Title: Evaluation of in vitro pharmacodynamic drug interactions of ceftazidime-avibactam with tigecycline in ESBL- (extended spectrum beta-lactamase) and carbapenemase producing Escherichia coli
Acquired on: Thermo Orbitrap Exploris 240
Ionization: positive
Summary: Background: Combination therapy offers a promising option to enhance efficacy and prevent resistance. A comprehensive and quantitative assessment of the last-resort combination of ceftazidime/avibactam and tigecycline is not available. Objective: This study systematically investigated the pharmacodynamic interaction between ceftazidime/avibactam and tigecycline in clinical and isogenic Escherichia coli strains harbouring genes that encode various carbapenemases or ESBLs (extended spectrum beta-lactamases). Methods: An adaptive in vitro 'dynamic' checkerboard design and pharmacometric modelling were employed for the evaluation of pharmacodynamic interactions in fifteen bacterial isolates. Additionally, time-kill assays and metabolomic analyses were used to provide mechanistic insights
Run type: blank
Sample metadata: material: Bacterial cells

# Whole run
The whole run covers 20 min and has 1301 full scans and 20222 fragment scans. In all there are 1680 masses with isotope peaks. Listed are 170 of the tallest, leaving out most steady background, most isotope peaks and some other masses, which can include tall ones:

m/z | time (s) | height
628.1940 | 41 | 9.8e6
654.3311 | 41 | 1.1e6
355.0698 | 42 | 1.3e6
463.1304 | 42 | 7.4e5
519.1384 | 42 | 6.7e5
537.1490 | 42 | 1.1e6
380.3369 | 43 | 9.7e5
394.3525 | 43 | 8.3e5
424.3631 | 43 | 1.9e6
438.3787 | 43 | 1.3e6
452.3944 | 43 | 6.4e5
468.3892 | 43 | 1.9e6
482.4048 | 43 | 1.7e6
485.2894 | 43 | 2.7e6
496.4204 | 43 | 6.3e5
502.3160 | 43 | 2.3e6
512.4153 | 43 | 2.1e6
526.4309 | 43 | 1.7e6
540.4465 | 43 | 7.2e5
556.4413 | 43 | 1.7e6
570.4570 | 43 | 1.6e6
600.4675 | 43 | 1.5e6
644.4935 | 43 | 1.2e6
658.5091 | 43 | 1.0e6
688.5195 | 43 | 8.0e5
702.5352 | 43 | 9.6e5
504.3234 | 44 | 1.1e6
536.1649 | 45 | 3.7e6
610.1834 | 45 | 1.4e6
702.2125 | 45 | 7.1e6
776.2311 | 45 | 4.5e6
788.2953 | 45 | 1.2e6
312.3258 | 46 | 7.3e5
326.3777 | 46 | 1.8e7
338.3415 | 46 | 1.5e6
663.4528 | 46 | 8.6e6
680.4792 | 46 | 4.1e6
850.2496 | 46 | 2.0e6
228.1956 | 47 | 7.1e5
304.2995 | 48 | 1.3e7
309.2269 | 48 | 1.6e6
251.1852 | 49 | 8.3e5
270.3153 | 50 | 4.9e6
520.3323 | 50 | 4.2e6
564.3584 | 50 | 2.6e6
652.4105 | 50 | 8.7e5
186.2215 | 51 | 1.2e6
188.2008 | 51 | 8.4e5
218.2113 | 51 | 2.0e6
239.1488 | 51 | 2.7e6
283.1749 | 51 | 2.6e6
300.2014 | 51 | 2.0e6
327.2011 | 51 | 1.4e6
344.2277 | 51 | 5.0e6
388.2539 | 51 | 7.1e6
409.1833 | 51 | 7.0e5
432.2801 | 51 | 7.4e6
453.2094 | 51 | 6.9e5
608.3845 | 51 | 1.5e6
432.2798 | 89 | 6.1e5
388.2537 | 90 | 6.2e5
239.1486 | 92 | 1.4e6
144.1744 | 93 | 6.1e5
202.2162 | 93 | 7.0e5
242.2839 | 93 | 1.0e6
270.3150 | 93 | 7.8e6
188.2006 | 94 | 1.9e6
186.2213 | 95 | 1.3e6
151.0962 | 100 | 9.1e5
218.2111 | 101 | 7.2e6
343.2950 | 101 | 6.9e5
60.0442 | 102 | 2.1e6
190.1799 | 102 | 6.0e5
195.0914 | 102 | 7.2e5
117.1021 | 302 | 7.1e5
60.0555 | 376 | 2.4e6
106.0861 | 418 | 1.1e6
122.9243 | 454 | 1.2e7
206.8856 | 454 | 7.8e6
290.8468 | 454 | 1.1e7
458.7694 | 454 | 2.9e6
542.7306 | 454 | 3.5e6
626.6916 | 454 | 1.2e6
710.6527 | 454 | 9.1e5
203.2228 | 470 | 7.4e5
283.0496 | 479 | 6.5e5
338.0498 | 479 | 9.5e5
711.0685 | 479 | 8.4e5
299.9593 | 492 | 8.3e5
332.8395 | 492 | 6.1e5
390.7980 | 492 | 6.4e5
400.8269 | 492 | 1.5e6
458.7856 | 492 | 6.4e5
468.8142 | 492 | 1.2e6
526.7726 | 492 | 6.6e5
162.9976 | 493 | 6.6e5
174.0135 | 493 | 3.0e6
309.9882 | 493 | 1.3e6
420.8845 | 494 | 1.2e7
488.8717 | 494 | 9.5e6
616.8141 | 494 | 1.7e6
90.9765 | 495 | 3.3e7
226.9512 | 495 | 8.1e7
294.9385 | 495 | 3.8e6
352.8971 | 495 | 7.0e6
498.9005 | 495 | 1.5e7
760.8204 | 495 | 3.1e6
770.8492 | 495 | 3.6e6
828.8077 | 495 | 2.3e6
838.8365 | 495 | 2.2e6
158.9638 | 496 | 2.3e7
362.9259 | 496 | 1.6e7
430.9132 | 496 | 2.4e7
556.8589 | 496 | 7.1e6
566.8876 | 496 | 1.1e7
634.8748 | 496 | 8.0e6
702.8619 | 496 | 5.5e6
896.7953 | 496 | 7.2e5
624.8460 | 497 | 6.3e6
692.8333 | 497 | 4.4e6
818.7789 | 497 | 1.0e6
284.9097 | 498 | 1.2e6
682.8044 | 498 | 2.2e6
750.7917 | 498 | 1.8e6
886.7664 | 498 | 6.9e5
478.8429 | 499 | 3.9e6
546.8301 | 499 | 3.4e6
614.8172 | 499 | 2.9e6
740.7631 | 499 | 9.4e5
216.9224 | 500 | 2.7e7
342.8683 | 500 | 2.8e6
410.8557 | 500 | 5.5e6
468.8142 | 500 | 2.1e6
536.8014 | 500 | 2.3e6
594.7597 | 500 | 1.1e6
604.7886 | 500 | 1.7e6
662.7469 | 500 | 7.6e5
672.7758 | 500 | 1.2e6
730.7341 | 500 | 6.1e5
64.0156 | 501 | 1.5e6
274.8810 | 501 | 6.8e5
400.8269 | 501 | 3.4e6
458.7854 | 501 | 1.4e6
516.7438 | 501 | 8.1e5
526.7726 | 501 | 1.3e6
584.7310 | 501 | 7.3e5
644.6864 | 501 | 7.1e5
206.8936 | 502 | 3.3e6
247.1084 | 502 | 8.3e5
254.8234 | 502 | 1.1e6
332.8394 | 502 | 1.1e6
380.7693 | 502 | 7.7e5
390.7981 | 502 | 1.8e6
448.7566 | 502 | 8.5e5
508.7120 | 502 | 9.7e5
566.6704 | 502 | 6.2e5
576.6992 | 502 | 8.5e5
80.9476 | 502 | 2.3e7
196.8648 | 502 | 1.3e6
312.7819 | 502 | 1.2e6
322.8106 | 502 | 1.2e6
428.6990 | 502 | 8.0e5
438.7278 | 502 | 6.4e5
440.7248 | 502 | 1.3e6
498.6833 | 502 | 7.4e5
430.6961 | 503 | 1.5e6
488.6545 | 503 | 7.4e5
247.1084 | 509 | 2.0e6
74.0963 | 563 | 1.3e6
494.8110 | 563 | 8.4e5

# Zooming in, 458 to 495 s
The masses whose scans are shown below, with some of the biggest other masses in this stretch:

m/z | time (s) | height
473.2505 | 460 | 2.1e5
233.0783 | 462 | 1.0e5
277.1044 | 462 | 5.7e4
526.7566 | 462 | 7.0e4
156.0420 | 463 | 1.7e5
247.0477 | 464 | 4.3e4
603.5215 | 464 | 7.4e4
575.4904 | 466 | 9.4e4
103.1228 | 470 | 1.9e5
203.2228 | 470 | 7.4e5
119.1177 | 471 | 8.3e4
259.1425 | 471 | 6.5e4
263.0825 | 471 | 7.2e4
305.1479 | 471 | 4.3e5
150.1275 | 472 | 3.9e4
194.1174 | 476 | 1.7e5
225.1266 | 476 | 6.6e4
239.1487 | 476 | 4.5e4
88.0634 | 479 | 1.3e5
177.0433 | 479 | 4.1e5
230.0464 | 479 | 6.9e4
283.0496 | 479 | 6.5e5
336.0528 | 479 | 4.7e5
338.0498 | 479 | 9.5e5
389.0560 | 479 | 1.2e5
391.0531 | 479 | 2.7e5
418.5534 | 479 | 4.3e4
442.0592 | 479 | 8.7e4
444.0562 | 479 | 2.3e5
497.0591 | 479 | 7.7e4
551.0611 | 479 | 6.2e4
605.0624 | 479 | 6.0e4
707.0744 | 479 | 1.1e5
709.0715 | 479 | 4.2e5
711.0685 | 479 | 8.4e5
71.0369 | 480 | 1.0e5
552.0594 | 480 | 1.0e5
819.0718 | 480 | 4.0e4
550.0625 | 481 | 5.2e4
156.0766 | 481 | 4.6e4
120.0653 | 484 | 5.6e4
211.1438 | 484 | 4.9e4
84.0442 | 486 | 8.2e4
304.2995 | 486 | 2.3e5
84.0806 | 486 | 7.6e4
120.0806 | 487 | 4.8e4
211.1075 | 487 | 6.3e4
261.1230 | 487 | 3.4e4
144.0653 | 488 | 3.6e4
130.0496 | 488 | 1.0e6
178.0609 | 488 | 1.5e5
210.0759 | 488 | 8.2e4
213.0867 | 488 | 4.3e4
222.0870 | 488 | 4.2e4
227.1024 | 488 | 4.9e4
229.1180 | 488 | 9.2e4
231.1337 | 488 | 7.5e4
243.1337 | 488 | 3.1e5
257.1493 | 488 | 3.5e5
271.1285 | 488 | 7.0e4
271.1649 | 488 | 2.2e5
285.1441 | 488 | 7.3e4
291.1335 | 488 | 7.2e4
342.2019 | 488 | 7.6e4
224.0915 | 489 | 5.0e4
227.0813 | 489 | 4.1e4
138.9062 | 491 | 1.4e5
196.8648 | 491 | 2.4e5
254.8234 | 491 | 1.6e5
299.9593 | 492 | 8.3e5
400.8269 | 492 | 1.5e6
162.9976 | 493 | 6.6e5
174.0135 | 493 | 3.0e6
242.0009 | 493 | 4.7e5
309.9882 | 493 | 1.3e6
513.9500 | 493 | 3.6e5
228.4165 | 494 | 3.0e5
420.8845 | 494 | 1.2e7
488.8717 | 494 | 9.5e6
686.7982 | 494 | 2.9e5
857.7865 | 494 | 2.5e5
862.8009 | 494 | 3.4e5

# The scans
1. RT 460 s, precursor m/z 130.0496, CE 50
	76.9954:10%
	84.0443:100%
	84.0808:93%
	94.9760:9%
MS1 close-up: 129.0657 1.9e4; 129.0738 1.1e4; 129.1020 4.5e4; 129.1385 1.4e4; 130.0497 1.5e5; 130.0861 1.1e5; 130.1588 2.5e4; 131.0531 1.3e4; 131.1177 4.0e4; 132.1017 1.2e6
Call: Likely formula C5H7NO3 ([M+H]+, ion C5H8NO3+).
Peak assignments: 84.0443 = C4H6NO+ loss of CH2O2
Ranked candidates for C5H7NO3 [M+H]+: 0.26 Pyroglutamic acid, O=C1CCC(C(=O)O)N1 | 0.74 not listed

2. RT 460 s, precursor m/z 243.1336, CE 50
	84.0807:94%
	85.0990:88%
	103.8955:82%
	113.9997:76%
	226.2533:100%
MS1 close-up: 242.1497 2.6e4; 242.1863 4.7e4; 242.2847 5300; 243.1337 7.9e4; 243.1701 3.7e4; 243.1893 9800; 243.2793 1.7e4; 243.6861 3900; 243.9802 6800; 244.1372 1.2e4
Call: Ion formula C11H19N2O4+; adduct and structure open. A better scan would help confirm this. Some main peaks are unassigned, so the spectrum may be mixed.

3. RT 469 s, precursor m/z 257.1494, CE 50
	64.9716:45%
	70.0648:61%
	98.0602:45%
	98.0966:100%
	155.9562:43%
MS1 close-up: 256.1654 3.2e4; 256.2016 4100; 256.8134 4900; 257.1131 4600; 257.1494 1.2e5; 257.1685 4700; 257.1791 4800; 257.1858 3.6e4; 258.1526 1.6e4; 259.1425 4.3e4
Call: Likely formula C12H20N2O4 ([M+H]+, ion C12H21N2O4+). Class: Carboxylic acids and derivatives. A better scan would help confirm this.
Peak assignments: 98.0966 = C6H12N+ loss of C6H9NO4 | 98.0602 = C5H8NO+ loss of C7H13NO3 | 70.0648 = C4H8N+ loss of C8H13NO4
Ranked candidates for C12H20N2O4 [M+H]+: 0.09 CCC(C)C(NC(=O)CN1CCCC1=O)C(=O)O | 0.05 CC(C)CC(NC(=O)C1CCCN1C=O)C(=O)O (in silico) | 0.05 CCC(C)C(NC(=O)C1CCCN1C=O)C(=O)O (in silico) | 0.03 CC(C)CC(NC(=O)CN1CCCC1=O)C(=O)O | 0.78 not listed

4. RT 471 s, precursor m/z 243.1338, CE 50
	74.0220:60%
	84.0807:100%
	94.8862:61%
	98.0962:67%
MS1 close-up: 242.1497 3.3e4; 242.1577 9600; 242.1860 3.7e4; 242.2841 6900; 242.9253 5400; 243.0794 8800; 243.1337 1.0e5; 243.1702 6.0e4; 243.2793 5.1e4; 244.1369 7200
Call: Ion formula C11H19N2O4+; adduct and structure open. A better scan would help confirm this. The spectrum may be mixed.
Peak assignments: 98.0962 = C6H12N+ loss of C5H7NO4 | 84.0807 = C5H10N+ loss of C6H9NO4

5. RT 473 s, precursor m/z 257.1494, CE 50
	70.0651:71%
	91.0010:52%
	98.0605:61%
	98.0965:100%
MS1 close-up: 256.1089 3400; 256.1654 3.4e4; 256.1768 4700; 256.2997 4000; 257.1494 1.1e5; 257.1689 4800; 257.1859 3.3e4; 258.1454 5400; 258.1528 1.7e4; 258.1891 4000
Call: Likely formula C12H20N2O4 ([M+H]+, ion C12H21N2O4+). Class: Carboxylic acids and derivatives. A better scan would help confirm this.
Peak assignments: 98.0965 = C6H12N+ loss of C6H9NO4 | 98.0605 = C5H8NO+ loss of C7H13NO3 | 70.0651 = C4H8N+ loss of C8H13NO4
Ranked candidates for C12H20N2O4 [M+H]+: 0.09 CCC(C)C(NC(=O)CN1CCCC1=O)C(=O)O | 0.05 CC(C)CC(NC(=O)C1CCCN1C=O)C(=O)O (in silico) | 0.05 CCC(C)C(NC(=O)C1CCCN1C=O)C(=O)O (in silico) | 0.03 CC(C)CC(NC(=O)CN1CCCC1=O)C(=O)O | 0.78 not listed

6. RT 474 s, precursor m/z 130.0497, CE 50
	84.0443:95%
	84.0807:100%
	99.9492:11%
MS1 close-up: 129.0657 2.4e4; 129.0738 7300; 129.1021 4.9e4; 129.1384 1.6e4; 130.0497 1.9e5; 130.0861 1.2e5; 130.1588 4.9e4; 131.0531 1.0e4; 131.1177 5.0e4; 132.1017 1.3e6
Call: Ion formula C5H8NO3+; adduct and structure open.

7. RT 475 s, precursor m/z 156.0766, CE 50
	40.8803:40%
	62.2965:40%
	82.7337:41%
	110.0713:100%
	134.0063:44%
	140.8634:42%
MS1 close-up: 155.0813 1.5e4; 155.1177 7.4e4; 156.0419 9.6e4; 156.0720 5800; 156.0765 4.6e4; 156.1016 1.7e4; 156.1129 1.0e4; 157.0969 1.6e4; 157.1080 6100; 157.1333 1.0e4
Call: Likely formula C6H9N3O2 ([M+H]+, ion C6H10N3O2+). Some main peaks are unassigned, so the spectrum may be mixed. The spectrum may be mixed.

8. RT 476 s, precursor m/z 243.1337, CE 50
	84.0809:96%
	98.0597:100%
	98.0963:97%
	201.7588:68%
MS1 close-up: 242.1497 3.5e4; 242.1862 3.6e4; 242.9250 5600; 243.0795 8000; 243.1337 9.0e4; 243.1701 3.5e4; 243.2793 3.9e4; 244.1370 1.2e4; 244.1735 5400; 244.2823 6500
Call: Tentative composition C11H19N2O4+. The spectrum may be mixed.
Peak assignments: 98.0963 = C6H12N+ loss of C5H7NO4 | 98.0597 = C5H8NO+ loss of C6H11NO3 | 84.0809 = C5H10N+ loss of C6H9NO4

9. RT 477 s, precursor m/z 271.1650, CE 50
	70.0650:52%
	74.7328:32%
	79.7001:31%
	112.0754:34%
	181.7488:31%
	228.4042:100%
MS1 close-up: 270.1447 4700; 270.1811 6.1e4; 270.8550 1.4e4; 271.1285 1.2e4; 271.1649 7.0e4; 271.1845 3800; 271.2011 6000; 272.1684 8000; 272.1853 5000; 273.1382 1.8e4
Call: Tentative composition C13H23N2O4+. Some main peaks are unassigned, so the spectrum may be mixed.

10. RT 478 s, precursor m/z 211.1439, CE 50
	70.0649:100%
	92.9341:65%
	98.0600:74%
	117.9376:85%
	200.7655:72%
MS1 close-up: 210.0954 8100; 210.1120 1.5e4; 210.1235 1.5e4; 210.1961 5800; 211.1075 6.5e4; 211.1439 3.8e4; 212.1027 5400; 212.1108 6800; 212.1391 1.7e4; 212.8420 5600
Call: Likely formula C11H18N2O2 ([M+H]+, ion C11H19N2O2+). Some main peaks are unassigned, so the spectrum may be mixed. The spectrum may be mixed.

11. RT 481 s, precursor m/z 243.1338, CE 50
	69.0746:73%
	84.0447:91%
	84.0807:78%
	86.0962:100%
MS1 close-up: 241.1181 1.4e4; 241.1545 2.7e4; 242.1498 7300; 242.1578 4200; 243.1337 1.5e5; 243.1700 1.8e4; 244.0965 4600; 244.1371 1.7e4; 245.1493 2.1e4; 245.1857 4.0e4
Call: Likely formula C11H18N2O4 ([M+H]+, ion C11H19N2O4+).
Peak assignments: 86.0962 = C5H12N+ loss of C6H7NO4 | 84.0807 = C5H10N+ loss of C6H9NO4 | 84.0447 = C4H6NO+ loss of C7H13NO3
Ranked candidates: 0.09 Glu-Leu, CC(C)CC(NC(=O)C(N)CCC(=O)O)C(=O)O as [M+H-H2O]+ | 0.03 Pyroglutamylleucine, CC(C)CC(NC(=O)C1CCC(=O)N1)C(=O)O as [M+H]+ | 0.88 not listed

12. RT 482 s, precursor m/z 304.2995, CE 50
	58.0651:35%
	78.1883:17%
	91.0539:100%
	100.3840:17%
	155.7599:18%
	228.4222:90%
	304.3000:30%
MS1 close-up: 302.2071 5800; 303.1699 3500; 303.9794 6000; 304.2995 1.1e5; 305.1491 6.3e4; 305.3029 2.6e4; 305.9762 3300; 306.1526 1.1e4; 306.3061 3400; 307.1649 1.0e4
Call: Benzododecinium, CCCCCCCCCCCC[N+](C)(C)Cc1ccccc1 or a close isomer (C21H38N, [M]+).

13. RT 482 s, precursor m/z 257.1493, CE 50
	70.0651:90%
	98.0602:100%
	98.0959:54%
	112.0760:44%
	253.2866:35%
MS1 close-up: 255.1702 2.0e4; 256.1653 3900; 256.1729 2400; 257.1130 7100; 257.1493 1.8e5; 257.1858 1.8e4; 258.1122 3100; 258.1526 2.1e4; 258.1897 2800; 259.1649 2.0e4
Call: Tentative composition C12H21N2O4+.
Peak assignments: 112.0760 = C6H10NO+ loss of C6H11NO3 | 98.0959 = C6H12N+ loss of C6H9NO4 | 98.0602 = C5H8NO+ loss of C7H13NO3 | 70.0651 = C4H8N+ loss of C8H13NO4

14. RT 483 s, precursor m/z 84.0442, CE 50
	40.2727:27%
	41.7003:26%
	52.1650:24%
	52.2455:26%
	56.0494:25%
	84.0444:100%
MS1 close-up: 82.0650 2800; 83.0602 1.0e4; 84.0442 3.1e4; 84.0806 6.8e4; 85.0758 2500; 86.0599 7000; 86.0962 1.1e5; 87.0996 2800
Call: Ion formula C4H6NO+; adduct and structure open. A better scan would help confirm this. The spectrum may be mixed.

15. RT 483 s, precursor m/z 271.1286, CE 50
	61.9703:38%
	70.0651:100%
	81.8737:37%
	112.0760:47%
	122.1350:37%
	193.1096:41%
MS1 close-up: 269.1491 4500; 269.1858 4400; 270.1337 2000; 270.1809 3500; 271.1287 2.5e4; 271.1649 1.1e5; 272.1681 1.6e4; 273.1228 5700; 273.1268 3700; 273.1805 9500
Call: Tentative composition C12H19N2O5+. A better scan would help confirm this. The spectrum may be mixed.
Peak assignments: 193.1096 = C11H15NO2+• | 112.0760 = C6H10NO+ loss of C6H9NO4 | 70.0651 = C4H8N+

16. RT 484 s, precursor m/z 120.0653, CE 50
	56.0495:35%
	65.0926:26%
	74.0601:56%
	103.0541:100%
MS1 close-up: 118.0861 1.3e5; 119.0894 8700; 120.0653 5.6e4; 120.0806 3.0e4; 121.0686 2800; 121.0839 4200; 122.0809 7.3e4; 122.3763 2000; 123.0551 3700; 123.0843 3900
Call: Likely formula C4H9NO3 ([M+H]+, ion C4H10NO3+).

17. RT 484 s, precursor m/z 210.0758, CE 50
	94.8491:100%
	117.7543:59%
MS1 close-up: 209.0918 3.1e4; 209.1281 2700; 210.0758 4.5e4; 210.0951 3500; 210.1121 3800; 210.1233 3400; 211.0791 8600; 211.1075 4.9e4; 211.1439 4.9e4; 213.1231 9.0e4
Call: Ion formula C10H12NO4+; adduct and structure open. A better scan would help confirm this. Some main peaks are unassigned, so the spectrum may be mixed.

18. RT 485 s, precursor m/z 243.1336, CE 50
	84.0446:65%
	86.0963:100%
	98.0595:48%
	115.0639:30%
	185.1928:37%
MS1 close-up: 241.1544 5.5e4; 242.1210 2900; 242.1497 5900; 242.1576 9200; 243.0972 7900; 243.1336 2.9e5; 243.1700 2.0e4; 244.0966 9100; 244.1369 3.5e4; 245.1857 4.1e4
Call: Tentative composition C11H19N2O4+. Class: Carboxylic acids and derivatives.
Peak assignments: 98.0595 = C5H8NO+ loss of C6H11NO3 | 86.0963 = C5H12N+ loss of C6H7NO4 | 84.0446 = C4H6NO+ loss of C7H13NO3

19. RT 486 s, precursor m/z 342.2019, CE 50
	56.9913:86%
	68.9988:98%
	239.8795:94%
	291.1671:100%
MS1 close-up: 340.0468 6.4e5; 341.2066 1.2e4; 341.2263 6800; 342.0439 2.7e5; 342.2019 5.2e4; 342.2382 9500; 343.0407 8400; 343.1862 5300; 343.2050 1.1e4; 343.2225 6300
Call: Ion formula C16H28N3O5+; adduct and structure open. A better scan would help confirm this. Some main peaks are unassigned, so the spectrum may be mixed. The spectrum may be mixed.

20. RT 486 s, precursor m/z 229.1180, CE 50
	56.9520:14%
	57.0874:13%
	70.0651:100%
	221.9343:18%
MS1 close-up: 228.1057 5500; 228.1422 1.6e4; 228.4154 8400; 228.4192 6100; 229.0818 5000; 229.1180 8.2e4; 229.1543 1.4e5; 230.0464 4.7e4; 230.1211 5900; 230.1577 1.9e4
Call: Tentative composition C10H17N2O4+. The spectrum may be mixed.
Peak assignments: 70.0651 = C4H8N+ loss of C6H9NO4

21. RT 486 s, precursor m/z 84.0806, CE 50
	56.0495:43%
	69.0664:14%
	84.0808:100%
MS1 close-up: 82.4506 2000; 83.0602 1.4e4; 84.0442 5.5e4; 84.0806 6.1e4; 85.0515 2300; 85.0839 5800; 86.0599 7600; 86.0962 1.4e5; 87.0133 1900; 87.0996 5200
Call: Likely formula C5H9N ([M+H]+, ion C5H10N+). A better scan would help confirm this.
Peak assignments: 84.0808 = C5H10N+ precursor | 56.0495 = C3H6N+ loss of C2H4
Ranked candidates for C5H9N [M+H]+: 0.13 Pentanenitrile, CCCCC#N | 0.87 not listed

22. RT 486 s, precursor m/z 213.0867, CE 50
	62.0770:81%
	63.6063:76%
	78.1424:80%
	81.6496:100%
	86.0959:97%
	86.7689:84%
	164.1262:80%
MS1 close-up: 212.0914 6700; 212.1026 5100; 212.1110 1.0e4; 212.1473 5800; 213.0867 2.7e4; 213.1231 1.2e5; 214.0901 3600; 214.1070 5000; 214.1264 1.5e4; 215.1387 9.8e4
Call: Ion formula C9H13N2O4+; adduct and structure open. A better scan would help confirm this. Some main peaks are unassigned, so the spectrum may be mixed. The spectrum may be mixed.

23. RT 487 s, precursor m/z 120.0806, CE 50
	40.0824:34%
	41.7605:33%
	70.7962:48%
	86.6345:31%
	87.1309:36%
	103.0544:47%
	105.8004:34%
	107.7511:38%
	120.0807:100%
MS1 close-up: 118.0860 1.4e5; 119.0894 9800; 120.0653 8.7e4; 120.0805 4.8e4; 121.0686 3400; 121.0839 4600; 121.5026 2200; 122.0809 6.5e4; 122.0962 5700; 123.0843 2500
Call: Ion formula C8H10N+; adduct and structure open. A better scan would help confirm this. Some main peaks are unassigned, so the spectrum may be mixed. The spectrum may be mixed.

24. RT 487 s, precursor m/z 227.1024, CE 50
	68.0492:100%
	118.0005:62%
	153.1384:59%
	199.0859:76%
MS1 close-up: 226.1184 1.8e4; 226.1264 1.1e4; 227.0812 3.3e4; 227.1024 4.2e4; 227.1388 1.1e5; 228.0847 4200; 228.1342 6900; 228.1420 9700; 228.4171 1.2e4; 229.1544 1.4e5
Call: Tentative composition C10H15N2O4+. Possibly formed in the source. The spectrum may be mixed.
Peak assignments: 68.0492 = C4H6N+ loss of C6H9NO4

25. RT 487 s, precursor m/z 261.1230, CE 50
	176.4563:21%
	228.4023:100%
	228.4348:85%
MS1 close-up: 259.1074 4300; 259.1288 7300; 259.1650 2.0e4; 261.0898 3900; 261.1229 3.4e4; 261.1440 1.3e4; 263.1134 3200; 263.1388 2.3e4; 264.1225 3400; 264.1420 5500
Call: Tentative composition C14H17N2O3+. A better scan would help confirm this. Some main peaks are unassigned, so the spectrum may be mixed.

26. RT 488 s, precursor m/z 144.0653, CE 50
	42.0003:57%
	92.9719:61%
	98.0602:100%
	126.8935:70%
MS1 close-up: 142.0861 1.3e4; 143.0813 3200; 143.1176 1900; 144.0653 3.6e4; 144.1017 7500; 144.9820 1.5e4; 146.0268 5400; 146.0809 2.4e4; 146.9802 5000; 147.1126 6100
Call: Likely formula C6H9NO3 ([M+H]+, ion C6H10NO3+). Some main peaks are unassigned, so the spectrum may be mixed.

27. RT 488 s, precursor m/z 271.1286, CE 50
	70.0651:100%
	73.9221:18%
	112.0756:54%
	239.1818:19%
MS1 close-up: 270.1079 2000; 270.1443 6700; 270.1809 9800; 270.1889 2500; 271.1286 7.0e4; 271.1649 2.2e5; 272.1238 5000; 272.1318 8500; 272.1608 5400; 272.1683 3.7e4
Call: Ion formula C12H19N2O5+; adduct and structure open. Class: Carboxylic acids and derivatives.
Peak assignments: 112.0756 = C6H10NO+ loss of C6H9NO4 | 70.0651 = C4H8N+

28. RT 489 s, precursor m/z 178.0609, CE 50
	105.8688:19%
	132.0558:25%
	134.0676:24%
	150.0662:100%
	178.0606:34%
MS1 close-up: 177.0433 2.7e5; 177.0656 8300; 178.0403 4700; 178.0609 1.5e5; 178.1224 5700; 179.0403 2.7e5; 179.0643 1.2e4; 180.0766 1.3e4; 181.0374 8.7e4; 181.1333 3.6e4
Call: Likely formula C8H7N3O2 ([M+H]+, ion C8H8N3O2+).
Peak assignments: 178.0606 = C8H8N3O2+ precursor | 150.0662 = C7H8N3O+ loss of CO | 132.0558 = C7H6N3+ loss of CH2O2
Ranked candidates for C8H7N3O2 [M+H]+: 0.09 2-methylpyrazolo[1,5-a]pyrimidine-6-carboxylic acid, Cc1cc2ncc(C(=O)O)cn2n1 | 0.05 2-imidazo[1,2-a]pyrimidin-2-ylacetic acid, O=C(O)Cc1cn2cccnc2n1 | 0.03 4-methyl-1H-imidazo[4,5-c]pyridine-6-carboxylic acid, Cc1nc(C(=O)O)cc2[nH]cnc12 | 0.83 not listed

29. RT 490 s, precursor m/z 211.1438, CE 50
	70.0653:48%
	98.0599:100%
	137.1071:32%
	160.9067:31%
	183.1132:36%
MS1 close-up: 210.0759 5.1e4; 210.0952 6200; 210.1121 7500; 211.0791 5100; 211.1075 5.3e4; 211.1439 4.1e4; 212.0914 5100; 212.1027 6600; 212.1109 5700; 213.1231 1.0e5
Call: Likely formula C11H18N2O2 ([M+H]+, ion C11H19N2O2+). Class: Carboxylic acids and derivatives. The spectrum may be mixed.
Peak assignments: 183.1132 = C9H15N2O2+ loss of C2H4 | 137.1071 = C8H13N2+ loss of C3H6O2 | 98.0599 = C5H8NO+ loss of C6H11NO | 70.0653 = C4H8N+ loss of C7H11NO2
Ranked candidates for C11H18N2O2 [M+H]+: 0.29 Cyclo(proline-leucine), CC(C)CC1NC(=O)C2CCCN2C1=O | 0.71 not listed

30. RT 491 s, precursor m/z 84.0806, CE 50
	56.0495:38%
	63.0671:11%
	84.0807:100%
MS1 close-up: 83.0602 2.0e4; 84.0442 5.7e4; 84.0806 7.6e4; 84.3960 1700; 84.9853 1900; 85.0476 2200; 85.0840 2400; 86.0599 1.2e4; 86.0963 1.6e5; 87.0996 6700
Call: Ion formula C5H10N+; adduct and structure open. A better scan would help confirm this.
Peak assignments: 84.0807 = C5H10N+ precursor | 56.0495 = C3H6N+ loss of C2H4
Ranked candidates: 0.24 Prolinol, OCC1CCCN1 as [M+H-H2O]+ | 0.09 piperidin-3-ol, OC1CCCNC1 as [M+H-H2O]+ | 0.04 Tetrahydropyridine, C1=CNCCC1 as [M+H]+ | 0.63 not listed

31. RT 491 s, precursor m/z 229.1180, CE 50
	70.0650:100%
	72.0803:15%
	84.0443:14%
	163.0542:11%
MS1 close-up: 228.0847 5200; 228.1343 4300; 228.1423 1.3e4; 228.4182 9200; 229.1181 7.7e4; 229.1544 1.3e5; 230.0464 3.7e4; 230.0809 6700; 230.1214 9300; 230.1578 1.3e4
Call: Likely formula C10H16N2O4 ([M+H]+, ion C10H17N2O4+). The spectrum may be mixed.
Peak assignments: 84.0443 = C4H6NO+ loss of C6H11NO3 | 72.0803 = C4H10N+ loss of C6H7NO4 | 70.0650 = C4H8N+ loss of C6H9NO4

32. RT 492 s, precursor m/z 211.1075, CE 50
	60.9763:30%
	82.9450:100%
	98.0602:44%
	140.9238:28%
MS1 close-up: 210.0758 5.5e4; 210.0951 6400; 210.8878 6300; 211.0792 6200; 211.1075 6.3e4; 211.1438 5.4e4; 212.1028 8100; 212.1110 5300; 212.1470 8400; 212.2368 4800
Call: Tentative composition C10H15N2O3+. A better scan would help confirm this. Some main peaks are unassigned, so the spectrum may be mixed. The spectrum may be mixed.

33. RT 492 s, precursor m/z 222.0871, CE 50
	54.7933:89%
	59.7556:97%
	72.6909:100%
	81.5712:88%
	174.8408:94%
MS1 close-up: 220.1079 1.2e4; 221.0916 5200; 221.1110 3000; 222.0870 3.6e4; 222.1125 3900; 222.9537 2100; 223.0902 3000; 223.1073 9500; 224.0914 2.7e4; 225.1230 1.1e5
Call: Tentative composition C10H12N3O3+. This ion alone may not settle the call. Some main peaks are unassigned, so the spectrum may be mixed.

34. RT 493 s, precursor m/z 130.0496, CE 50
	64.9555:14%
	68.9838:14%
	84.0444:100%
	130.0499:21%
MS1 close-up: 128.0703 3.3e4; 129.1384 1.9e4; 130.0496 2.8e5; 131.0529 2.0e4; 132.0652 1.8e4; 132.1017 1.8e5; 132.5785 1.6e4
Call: Likely formula C5H7NO3 ([M+H]+, ion C5H8NO3+).
Peak assignments: 130.0499 = C5H8NO3+ precursor | 84.0444 = C4H6NO+ loss of CH2O2
Ranked candidates for C5H7NO3 [M+H]+: 0.11 Pyroglutamic acid, O=C1CCC(C(=O)O)N1 | 0.89 not listed

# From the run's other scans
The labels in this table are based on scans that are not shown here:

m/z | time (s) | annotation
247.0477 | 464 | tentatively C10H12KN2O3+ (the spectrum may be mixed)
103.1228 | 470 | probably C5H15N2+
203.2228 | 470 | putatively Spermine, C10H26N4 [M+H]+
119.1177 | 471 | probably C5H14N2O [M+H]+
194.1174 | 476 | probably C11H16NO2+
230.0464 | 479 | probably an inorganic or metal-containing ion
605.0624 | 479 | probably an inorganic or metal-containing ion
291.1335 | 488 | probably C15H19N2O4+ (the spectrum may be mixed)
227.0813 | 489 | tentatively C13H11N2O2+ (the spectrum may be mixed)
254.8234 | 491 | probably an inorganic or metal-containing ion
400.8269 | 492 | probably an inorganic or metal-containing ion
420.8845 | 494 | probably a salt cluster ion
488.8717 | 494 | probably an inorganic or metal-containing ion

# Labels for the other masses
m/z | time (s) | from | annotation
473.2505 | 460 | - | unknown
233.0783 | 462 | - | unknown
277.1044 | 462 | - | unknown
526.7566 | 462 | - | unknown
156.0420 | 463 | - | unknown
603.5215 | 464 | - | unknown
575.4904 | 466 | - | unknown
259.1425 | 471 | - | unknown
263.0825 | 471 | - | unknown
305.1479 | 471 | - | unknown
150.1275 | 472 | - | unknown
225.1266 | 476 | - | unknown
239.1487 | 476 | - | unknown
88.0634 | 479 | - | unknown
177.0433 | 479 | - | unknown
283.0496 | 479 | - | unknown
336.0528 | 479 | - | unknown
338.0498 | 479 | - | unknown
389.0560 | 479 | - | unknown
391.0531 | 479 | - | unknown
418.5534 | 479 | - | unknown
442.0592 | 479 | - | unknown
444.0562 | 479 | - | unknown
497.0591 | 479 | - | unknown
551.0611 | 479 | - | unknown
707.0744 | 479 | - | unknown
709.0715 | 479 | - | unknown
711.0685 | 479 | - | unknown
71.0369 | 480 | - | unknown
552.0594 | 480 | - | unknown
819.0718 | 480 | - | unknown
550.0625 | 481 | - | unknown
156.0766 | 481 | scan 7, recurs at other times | probably C6H9N3O2 [M+H]+ (the spectrum may be mixed) (perhaps background, or a peak's tail)
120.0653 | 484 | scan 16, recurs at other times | probably C4H9NO3 [M+H]+ (perhaps background, or a peak's tail)
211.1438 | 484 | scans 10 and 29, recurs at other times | probably C11H18N2O2 [M+H]+ (the spectrum may be mixed) (perhaps background, or a peak's tail)
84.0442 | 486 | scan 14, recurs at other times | probably C4H6NO+ (the spectrum may be mixed) (perhaps background, or a peak's tail)
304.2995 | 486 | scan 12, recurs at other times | likely Benzododecinium or an isomer, C21H38N [M]+, usually a lab contaminant (perhaps background, or a peak's tail)
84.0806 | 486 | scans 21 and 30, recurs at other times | probably C5H9N [M+H]+ (perhaps background, or a peak's tail)
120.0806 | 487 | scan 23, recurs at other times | probably C8H10N+ (the spectrum may be mixed) (perhaps background, or a peak's tail)
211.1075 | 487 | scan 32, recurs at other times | tentatively C10H15N2O3+ (the spectrum may be mixed) (perhaps background, or a peak's tail)
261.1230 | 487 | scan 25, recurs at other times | tentatively C14H17N2O3+ (the spectrum may be mixed) (perhaps background, or a peak's tail)
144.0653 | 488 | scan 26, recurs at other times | probably C6H9NO3 [M+H]+ (the spectrum may be mixed) (perhaps background, or a peak's tail)
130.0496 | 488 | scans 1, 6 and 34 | probably C5H7NO3 [M+H]+
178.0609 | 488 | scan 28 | probably C8H7N3O2 [M+H]+
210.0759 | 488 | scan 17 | probably C10H12NO4+ (the spectrum may be mixed)
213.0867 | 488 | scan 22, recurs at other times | probably C9H13N2O4+ (the spectrum may be mixed) (perhaps background, or a peak's tail)
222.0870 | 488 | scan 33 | tentatively C10H12N3O3+ (the spectrum may be mixed)
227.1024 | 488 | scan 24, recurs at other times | tentatively C10H15N2O4+ (the spectrum may be mixed) (perhaps background, or a peak's tail)
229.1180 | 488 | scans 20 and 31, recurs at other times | probably C10H16N2O4 [M+H]+ (the spectrum may be mixed) (perhaps background, or a peak's tail)
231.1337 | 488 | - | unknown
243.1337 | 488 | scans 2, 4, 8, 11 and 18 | probably C11H18N2O4 [M+H]+
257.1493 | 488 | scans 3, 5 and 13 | probably C12H20N2O4 [M+H]+
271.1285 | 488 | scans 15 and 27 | tentatively C12H19N2O5+ (the spectrum may be mixed)
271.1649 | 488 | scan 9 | tentatively C13H23N2O4+ (the spectrum may be mixed)
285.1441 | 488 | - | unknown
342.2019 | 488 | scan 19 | probably C16H28N3O5+ (the spectrum may be mixed)
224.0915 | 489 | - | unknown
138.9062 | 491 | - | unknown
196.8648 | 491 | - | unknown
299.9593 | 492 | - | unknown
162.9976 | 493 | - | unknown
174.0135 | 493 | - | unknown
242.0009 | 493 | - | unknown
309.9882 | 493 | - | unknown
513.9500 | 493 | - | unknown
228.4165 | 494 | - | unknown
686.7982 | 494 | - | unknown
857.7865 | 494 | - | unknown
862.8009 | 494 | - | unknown